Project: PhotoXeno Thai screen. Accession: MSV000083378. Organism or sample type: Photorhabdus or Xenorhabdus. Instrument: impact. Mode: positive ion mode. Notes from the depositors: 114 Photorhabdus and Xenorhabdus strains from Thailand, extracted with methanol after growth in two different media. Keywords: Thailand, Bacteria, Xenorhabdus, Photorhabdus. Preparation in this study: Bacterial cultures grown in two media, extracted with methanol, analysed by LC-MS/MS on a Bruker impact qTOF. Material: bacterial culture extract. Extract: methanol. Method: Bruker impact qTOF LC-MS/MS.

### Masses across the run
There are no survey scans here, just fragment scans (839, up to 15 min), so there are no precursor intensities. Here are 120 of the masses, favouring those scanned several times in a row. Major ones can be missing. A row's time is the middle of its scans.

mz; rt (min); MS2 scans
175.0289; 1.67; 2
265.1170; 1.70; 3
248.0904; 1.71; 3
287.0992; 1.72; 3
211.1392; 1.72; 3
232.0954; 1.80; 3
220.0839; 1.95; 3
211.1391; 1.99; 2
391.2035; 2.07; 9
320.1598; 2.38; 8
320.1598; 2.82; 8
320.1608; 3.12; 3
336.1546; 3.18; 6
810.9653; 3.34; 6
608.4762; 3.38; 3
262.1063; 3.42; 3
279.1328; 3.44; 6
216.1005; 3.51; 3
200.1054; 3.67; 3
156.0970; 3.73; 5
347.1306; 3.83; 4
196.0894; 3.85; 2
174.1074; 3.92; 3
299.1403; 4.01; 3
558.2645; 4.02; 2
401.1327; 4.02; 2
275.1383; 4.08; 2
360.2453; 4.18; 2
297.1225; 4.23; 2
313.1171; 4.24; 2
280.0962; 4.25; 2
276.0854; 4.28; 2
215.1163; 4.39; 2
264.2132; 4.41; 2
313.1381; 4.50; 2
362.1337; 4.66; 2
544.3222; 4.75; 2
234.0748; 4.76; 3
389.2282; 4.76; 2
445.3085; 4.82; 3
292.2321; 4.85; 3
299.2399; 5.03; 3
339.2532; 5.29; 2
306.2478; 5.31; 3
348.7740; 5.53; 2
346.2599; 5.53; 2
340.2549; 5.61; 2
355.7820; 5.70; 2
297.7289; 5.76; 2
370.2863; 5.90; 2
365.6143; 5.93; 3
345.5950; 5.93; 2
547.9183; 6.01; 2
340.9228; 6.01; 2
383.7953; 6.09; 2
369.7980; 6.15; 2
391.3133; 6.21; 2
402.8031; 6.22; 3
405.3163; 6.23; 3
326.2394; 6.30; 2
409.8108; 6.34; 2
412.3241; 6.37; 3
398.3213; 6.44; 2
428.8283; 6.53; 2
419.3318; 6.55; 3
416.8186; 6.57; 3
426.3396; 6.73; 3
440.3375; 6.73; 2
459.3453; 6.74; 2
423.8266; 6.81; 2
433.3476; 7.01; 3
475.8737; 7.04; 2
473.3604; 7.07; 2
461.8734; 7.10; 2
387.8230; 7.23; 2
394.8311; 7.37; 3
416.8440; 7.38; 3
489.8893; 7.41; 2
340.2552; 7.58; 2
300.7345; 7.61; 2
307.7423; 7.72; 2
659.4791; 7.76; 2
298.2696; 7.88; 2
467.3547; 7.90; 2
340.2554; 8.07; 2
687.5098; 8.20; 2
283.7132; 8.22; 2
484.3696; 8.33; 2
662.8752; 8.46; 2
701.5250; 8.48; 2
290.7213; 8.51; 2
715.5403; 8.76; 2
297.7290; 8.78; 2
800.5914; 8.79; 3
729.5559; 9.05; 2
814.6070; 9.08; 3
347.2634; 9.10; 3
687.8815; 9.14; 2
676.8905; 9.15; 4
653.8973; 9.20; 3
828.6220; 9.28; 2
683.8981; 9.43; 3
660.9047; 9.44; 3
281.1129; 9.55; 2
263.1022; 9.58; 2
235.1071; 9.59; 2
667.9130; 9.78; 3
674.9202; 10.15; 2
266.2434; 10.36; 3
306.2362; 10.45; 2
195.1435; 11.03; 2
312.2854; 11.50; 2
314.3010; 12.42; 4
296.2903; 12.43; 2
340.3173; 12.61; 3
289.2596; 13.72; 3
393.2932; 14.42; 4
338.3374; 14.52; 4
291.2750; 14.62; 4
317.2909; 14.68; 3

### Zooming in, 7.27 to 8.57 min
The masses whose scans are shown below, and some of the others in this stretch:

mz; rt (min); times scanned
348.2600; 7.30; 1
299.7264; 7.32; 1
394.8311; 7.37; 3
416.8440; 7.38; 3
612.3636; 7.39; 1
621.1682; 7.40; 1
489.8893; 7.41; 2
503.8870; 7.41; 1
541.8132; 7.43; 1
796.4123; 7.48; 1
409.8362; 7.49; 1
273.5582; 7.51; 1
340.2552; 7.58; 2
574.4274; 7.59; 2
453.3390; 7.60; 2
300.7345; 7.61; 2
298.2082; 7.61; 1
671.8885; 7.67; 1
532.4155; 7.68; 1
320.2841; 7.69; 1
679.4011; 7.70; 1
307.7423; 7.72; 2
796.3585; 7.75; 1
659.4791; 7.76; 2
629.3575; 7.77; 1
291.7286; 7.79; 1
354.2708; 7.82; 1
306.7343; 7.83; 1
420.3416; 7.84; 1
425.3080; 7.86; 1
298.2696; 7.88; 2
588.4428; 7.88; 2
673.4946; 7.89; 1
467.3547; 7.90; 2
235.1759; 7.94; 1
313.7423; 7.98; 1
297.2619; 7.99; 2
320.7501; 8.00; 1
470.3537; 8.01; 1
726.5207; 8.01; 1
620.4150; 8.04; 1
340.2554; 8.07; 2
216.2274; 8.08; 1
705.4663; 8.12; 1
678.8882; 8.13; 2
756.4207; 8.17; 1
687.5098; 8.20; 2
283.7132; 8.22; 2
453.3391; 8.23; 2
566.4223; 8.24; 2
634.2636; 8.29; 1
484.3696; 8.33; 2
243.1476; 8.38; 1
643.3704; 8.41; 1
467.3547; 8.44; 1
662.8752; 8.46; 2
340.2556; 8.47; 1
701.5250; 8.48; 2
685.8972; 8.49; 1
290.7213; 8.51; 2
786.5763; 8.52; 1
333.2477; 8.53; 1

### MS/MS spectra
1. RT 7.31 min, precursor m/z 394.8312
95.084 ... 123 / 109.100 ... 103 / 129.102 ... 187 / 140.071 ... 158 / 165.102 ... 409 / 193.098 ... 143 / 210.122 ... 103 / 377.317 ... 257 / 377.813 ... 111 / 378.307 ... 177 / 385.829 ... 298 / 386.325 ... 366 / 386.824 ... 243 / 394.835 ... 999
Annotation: No confident formula. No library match.

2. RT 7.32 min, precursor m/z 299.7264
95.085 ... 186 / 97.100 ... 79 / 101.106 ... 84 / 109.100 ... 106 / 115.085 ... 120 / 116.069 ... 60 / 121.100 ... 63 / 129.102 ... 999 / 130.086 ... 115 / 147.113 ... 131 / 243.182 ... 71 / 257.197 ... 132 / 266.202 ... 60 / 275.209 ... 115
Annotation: Small ions: 97.100 C7H13+. No confident formula. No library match.

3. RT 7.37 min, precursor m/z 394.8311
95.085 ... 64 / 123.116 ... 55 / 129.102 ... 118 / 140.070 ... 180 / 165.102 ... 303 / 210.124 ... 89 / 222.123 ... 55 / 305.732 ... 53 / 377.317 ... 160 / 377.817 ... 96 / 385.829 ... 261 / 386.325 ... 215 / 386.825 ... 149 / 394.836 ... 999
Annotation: No confident formula. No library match.

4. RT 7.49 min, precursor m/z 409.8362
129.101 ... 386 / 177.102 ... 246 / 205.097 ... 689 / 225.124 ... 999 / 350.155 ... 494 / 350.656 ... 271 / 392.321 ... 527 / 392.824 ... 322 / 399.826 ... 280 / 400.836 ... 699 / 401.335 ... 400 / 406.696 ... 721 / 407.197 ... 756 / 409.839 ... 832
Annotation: No confident formula. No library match.

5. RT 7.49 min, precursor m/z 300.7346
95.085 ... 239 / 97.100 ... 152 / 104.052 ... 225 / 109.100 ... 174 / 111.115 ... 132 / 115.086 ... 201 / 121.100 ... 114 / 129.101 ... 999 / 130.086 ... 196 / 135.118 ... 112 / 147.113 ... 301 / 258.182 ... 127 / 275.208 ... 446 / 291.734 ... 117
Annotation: Small ions: 97.100 C7H13+. No confident formula. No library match.

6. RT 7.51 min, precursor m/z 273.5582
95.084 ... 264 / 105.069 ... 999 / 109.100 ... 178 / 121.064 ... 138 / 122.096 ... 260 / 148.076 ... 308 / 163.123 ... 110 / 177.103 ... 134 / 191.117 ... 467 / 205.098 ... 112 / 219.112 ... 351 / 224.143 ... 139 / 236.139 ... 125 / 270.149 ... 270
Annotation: No confident formula. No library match.

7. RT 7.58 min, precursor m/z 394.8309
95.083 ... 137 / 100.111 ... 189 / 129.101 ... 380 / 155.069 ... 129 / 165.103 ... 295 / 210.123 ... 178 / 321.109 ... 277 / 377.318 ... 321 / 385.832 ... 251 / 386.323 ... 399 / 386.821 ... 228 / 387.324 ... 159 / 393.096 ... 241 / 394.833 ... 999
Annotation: Small ions: 100.111 C6H14N+. No confident formula. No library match.

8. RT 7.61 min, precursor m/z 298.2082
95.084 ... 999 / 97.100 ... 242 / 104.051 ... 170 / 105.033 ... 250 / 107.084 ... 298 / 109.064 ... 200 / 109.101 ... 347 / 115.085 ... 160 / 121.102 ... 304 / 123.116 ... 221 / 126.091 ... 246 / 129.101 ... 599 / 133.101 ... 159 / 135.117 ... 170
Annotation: Small ions: 135.117 C10H15+, 121.102 C9H13+, 115.085 C5H11N2O+, 97.100 C7H13+. No confident formula. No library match.

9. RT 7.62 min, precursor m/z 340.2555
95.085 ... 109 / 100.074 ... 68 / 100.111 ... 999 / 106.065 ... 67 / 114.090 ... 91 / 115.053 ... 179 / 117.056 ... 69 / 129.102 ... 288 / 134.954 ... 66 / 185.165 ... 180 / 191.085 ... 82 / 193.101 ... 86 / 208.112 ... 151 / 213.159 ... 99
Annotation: Small ions: 100.111 C6H14N+. Formula candidates: C18H34N3O3+, score 0.14. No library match.

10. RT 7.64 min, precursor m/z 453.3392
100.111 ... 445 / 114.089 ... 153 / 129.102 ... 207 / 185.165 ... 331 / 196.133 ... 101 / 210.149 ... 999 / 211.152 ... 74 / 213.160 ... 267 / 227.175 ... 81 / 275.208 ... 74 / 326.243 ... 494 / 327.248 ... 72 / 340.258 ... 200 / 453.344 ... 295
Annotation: Ion formula probably C24H45N4O4+. Confidence 0.55.
Peak formulas, by exact mass: 453.344: C24H45N4O4+ (precursor); 227.175: C12H23N2O2+; 213.160: C11H21N2O2+; 210.149: C12H20NO2+; 196.133: C11H18NO2+; 185.165: C10H21N2O+; 100.111: C6H14N+

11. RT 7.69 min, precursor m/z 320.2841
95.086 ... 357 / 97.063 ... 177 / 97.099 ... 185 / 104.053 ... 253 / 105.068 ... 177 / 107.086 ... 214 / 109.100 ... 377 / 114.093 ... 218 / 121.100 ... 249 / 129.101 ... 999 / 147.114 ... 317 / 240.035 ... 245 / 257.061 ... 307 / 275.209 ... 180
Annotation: Small ions: 107.086 C8H11+, 97.099 C7H13+, 95.086 C7H11+. No confident formula. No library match.

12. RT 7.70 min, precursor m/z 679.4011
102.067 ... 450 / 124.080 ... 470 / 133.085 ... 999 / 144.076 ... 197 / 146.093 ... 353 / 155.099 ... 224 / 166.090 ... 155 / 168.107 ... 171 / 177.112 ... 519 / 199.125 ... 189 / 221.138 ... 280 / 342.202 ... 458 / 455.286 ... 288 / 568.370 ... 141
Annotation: Likely HO-PEG15-OH, OCCOCCOCCOCCOCCOCCOCCOCCOCCOCCOCCOCCOCCOCCOCCO or a close isomer (C30H62O16, [M+H]+). Confidence 0.83. Likely class: Organooxygen compounds.
Structure candidates for C30H62O16 [M+H]+, most likely first: HO-PEG15-OH, OCCOCCOCCOCCOCCOCCOCCOCCOCCOCCOCCOCCOCCOCCOCCO (0.47); not listed (0.53)
Peak formulas, by exact mass: 455.286: C21H43O10+; 221.138: C10H21O5+; 177.112: C8H17O4+; 133.085: C6H13O3+

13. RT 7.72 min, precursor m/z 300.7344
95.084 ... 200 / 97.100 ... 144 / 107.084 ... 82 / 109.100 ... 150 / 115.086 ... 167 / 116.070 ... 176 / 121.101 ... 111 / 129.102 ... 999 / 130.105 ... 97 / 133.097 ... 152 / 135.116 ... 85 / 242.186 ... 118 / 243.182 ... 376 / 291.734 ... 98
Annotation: Small ions: 97.100 C7H13+. No confident formula. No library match.

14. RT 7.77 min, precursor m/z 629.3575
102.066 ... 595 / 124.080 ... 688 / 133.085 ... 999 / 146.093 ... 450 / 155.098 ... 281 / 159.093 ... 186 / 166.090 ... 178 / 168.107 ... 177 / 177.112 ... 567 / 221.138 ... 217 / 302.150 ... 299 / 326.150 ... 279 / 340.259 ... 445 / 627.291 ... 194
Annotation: No confident formula. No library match.

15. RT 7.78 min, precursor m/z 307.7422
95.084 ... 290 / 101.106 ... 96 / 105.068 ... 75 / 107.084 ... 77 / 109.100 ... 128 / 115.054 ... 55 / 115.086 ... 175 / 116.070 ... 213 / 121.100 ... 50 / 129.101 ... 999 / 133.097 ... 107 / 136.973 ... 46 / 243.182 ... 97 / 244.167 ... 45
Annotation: Small ions: 101.106 C5H13N2+. No confident formula. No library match.

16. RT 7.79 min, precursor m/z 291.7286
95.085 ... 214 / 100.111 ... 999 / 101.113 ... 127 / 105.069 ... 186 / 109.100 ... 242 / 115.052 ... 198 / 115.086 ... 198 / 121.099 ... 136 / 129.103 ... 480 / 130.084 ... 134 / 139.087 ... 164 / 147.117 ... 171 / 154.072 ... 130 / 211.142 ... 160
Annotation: No confident formula. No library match.

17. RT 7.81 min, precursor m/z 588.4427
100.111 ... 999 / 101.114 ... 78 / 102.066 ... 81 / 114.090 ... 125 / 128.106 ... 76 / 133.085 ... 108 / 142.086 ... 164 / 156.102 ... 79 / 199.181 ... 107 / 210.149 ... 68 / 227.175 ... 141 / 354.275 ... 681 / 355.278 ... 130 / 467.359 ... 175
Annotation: [M+H]+ of C33H57N5O4; a weak lead is CNC(C(=O)N(C)C(CC(C)C)C(=O)N(C)C(C(=O)N(C)C(C(=O)NCCc1ccccc1)C(C)C)C(C)C)C(C)C or something close to it. Confidence 0.51. Likely class: Carboxylic acids and derivatives.
Peak formulas, by exact mass: 227.175: C12H23N2O2+; 210.149: C12H20NO2+; 199.181: C11H23N2O+; 156.102: C8H14NO2+; 142.086: C7H12NO2+; 128.106: C7H14NO+; 114.090: C6H12NO+; 102.066: C3H8N3O+; 100.111: C6H14N+

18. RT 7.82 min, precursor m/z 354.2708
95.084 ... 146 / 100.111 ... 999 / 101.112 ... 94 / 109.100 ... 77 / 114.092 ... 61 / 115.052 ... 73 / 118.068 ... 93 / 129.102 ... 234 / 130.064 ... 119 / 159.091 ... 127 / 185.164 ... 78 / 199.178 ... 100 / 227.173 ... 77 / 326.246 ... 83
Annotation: Ion formula probably C19H36N3O3+. Possibly formed in the source. Confidence 0.74.
Peak formulas, by exact mass: 227.173: C12H23N2O2+ (loss of C7H13NO); 199.178: C11H23N2O+ (loss of C8H13NO2); 185.164: C10H21N2O+ (loss of C9H15NO2); 159.091: C10H11N2+; 130.064: C9H8N+; 115.052: C9H7+; 114.092: C6H12NO+; 109.100: C8H13+; 100.111: C6H14N+; 95.084: C7H11+

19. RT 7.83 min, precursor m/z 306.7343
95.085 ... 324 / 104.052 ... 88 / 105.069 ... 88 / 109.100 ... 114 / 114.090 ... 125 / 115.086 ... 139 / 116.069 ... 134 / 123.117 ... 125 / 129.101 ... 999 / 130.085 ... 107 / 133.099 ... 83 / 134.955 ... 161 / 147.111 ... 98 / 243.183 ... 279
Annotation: No confident formula. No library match.

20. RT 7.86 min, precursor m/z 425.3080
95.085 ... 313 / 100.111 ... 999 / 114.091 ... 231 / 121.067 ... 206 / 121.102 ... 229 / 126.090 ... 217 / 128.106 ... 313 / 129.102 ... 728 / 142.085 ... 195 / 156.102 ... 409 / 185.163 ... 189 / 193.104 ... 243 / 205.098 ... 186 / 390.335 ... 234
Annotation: Small ions: 100.111 C6H14N+. No confident formula. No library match.

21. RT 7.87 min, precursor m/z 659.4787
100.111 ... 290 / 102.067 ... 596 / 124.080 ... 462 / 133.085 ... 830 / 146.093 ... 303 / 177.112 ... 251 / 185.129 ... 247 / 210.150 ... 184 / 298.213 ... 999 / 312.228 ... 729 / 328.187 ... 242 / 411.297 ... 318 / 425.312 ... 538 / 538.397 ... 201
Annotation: Ion C36H63N6O5+, likely [M+H]+ of C36H62N6O5; structure open. Confidence 0.77.
Peak formulas, by exact mass: 210.150: C12H20NO2+; 185.129: C9H17N2O2+; 102.067: C3H8N3O+; 100.111: C6H14N+

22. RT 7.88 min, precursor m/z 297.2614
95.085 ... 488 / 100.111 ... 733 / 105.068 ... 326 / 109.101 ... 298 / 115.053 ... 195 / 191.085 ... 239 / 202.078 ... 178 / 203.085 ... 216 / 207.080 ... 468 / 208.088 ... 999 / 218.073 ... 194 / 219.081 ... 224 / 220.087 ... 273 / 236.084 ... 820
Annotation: Small ions: 100.111 C6H14N+. No confident formula. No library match.

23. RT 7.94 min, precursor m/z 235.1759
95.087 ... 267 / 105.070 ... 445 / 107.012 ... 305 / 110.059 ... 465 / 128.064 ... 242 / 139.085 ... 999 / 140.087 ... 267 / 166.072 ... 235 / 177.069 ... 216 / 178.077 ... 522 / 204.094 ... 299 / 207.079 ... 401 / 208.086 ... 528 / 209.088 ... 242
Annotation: No confident formula. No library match.

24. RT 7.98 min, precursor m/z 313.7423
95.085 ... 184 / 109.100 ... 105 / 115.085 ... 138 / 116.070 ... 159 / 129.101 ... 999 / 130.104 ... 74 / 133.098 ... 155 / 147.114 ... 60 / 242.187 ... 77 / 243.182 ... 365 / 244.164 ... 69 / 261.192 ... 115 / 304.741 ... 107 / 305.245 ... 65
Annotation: No confident formula. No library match.

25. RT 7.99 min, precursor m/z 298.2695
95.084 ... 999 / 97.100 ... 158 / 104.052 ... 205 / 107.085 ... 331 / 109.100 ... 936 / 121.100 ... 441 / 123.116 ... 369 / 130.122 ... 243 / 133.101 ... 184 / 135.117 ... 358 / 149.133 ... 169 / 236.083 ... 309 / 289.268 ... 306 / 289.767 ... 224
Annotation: Ion formula probably C18H36NO2+. A better scan would help confirm this. Confidence 0.83.
Peak formulas, by exact mass: 149.133: C11H17+; 135.117: C10H15+; 133.101: C10H13+; 130.122: C7H16NO+ (loss of C11H20O); 123.116: C9H15+ (loss of C9H21NO2); 121.100: C9H13+; 109.100: C8H13+ (loss of C10H23NO2); 107.085: C8H11+; 97.100: C7H13+; 95.084: C7H11+

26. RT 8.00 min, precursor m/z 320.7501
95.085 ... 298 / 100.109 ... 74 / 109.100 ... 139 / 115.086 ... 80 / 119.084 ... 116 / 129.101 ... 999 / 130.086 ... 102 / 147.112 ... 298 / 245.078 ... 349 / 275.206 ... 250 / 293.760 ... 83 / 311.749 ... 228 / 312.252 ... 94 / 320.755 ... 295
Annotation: Small ions: 115.086 C5H11N2O+. No confident formula. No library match.

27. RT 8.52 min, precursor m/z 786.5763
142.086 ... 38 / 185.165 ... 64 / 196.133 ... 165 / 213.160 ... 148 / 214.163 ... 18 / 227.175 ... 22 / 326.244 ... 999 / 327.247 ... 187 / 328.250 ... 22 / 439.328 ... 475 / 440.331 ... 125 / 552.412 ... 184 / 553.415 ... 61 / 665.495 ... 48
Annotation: [M+H]+ of C43H75N7O6; a weak lead is CNC(C(=O)NC(C(=O)N(C)C(C(=O)N(C)C(C(=O)N(C)C(C(=O)N(C)C(C(=O)NCCc1ccccc1)C(C)C)C(C)C)C(C)C)C(C)C)C(C)C)C(C)C or something close to it. Confidence 0.51. Likely class: Carboxylic acids and derivatives.
Structure candidates for C43H75N7O6 [M+H]+, most likely first: CNC(C(=O)NC(C(=O)N(C)C(C(=O)N(C)C(C(=O)N(C)C(C(=O)N(C)C(C(=O)NCCc1ccccc1)C(C)C)C(C)C)C(C)C)C(C)C)C(C)C)C(C)C (0.33); CC(C)C(N)C(=O)N(C)C(C(=O)N(C)C(C(=O)N(C)C(C(=O)N(C)C(C(=O)N(C)C(C(=O)NCCc1ccccc1)C(C)C)C(C)C)C(C)C)C(C)C)C(C)C (in silico) (0.04); not listed (0.63)
Peak formulas, by exact mass: 213.160: C11H21N2O2+; 196.133: C11H18NO2+; 185.165: C10H21N2O+

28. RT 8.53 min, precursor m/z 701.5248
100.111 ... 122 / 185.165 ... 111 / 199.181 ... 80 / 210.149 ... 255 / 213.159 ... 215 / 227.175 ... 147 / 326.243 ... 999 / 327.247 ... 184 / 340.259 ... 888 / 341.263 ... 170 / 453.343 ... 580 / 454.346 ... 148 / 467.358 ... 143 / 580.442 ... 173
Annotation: Likely Rhabdopeptide 700.5, CNC(C(=O)N(C)C(CC(C)C)C(=O)N(C)C(C(=O)N(C)C(C(=O)N(C)C(C(=O)NCCc1ccccc1)C(C)C)C(C)C)C(C)C)C(C)C or a close isomer (C39H68N6O5, [M+H]+). Confidence 0.72. Likely class: Carboxylic acids and derivatives.
Peak formulas, by exact mass: 227.175: C12H23N2O2+; 213.159: C11H21N2O2+; 210.149: C12H20NO2+; 199.181: C11H23N2O+; 185.165: C10H21N2O+; 100.111: C6H14N+

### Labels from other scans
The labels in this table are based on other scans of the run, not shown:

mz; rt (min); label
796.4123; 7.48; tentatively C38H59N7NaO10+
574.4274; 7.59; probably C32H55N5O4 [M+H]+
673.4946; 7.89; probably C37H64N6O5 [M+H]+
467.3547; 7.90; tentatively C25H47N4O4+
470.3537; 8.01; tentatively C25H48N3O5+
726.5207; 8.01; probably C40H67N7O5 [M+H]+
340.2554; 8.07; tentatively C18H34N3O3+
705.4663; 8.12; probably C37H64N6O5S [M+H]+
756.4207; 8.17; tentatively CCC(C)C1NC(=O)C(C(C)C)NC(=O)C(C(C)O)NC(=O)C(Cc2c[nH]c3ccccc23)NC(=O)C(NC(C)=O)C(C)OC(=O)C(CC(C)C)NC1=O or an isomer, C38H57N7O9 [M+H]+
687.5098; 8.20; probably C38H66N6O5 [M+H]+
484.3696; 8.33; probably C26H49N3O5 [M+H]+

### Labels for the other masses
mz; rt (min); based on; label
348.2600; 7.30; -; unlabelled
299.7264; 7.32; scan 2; unlabelled
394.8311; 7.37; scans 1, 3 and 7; unlabelled
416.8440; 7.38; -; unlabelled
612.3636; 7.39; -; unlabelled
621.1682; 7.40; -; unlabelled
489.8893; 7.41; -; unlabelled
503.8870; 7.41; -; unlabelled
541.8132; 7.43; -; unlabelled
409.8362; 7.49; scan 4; unlabelled
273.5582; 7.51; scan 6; unlabelled
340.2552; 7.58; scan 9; unlabelled
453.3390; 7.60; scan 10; tentatively C24H45N4O4+
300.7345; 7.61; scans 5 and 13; unlabelled
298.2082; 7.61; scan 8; unlabelled
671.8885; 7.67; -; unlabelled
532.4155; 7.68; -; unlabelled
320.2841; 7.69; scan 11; unlabelled
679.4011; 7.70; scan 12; likely HO-PEG15-OH or an isomer, C30H62O16 [M+H]+, usually a lab contaminant
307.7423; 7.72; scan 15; unlabelled
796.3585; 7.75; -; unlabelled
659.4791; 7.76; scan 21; probably C36H62N6O5 [M+H]+
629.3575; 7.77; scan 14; unlabelled
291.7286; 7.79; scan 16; unlabelled
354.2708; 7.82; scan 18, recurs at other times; tentatively C19H36N3O3+ (perhaps background, or a peak's tail)
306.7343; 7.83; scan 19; unlabelled
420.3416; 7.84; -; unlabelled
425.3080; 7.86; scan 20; unlabelled
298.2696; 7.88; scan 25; tentatively C18H36NO2+
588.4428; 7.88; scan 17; tentatively CNC(C(=O)N(C)C(CC(C)C)C(=O)N(C)C(C(=O)N(C)C(C(=O)NCCc1ccccc1)C(C)C)C(C)C)C(C)C or an isomer, C33H57N5O4 [M+H]+
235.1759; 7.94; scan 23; unlabelled
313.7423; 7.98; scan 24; unlabelled
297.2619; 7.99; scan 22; unlabelled
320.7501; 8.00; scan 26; unlabelled
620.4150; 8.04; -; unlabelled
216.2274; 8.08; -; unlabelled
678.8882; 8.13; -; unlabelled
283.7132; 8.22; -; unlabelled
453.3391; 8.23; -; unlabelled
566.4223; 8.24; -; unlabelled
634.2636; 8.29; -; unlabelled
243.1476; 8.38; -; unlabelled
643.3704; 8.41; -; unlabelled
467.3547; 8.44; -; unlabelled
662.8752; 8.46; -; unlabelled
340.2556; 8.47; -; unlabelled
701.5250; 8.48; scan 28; likely Rhabdopeptide 700.5 or an isomer, C39H68N6O5 [M+H]+
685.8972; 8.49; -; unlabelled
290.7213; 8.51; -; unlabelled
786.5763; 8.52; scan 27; tentatively CNC(C(=O)NC(C(=O)N(C)C(C(=O)N(C)C(C(=O)N(C)C(C(=O)N(C)C(C(=O)NCCc1ccccc1)C(C)C)C(C)C)C(C)C)C(C)C)C(C)C)C(C)C or an isomer, C43H75N7O6 [M+H]+
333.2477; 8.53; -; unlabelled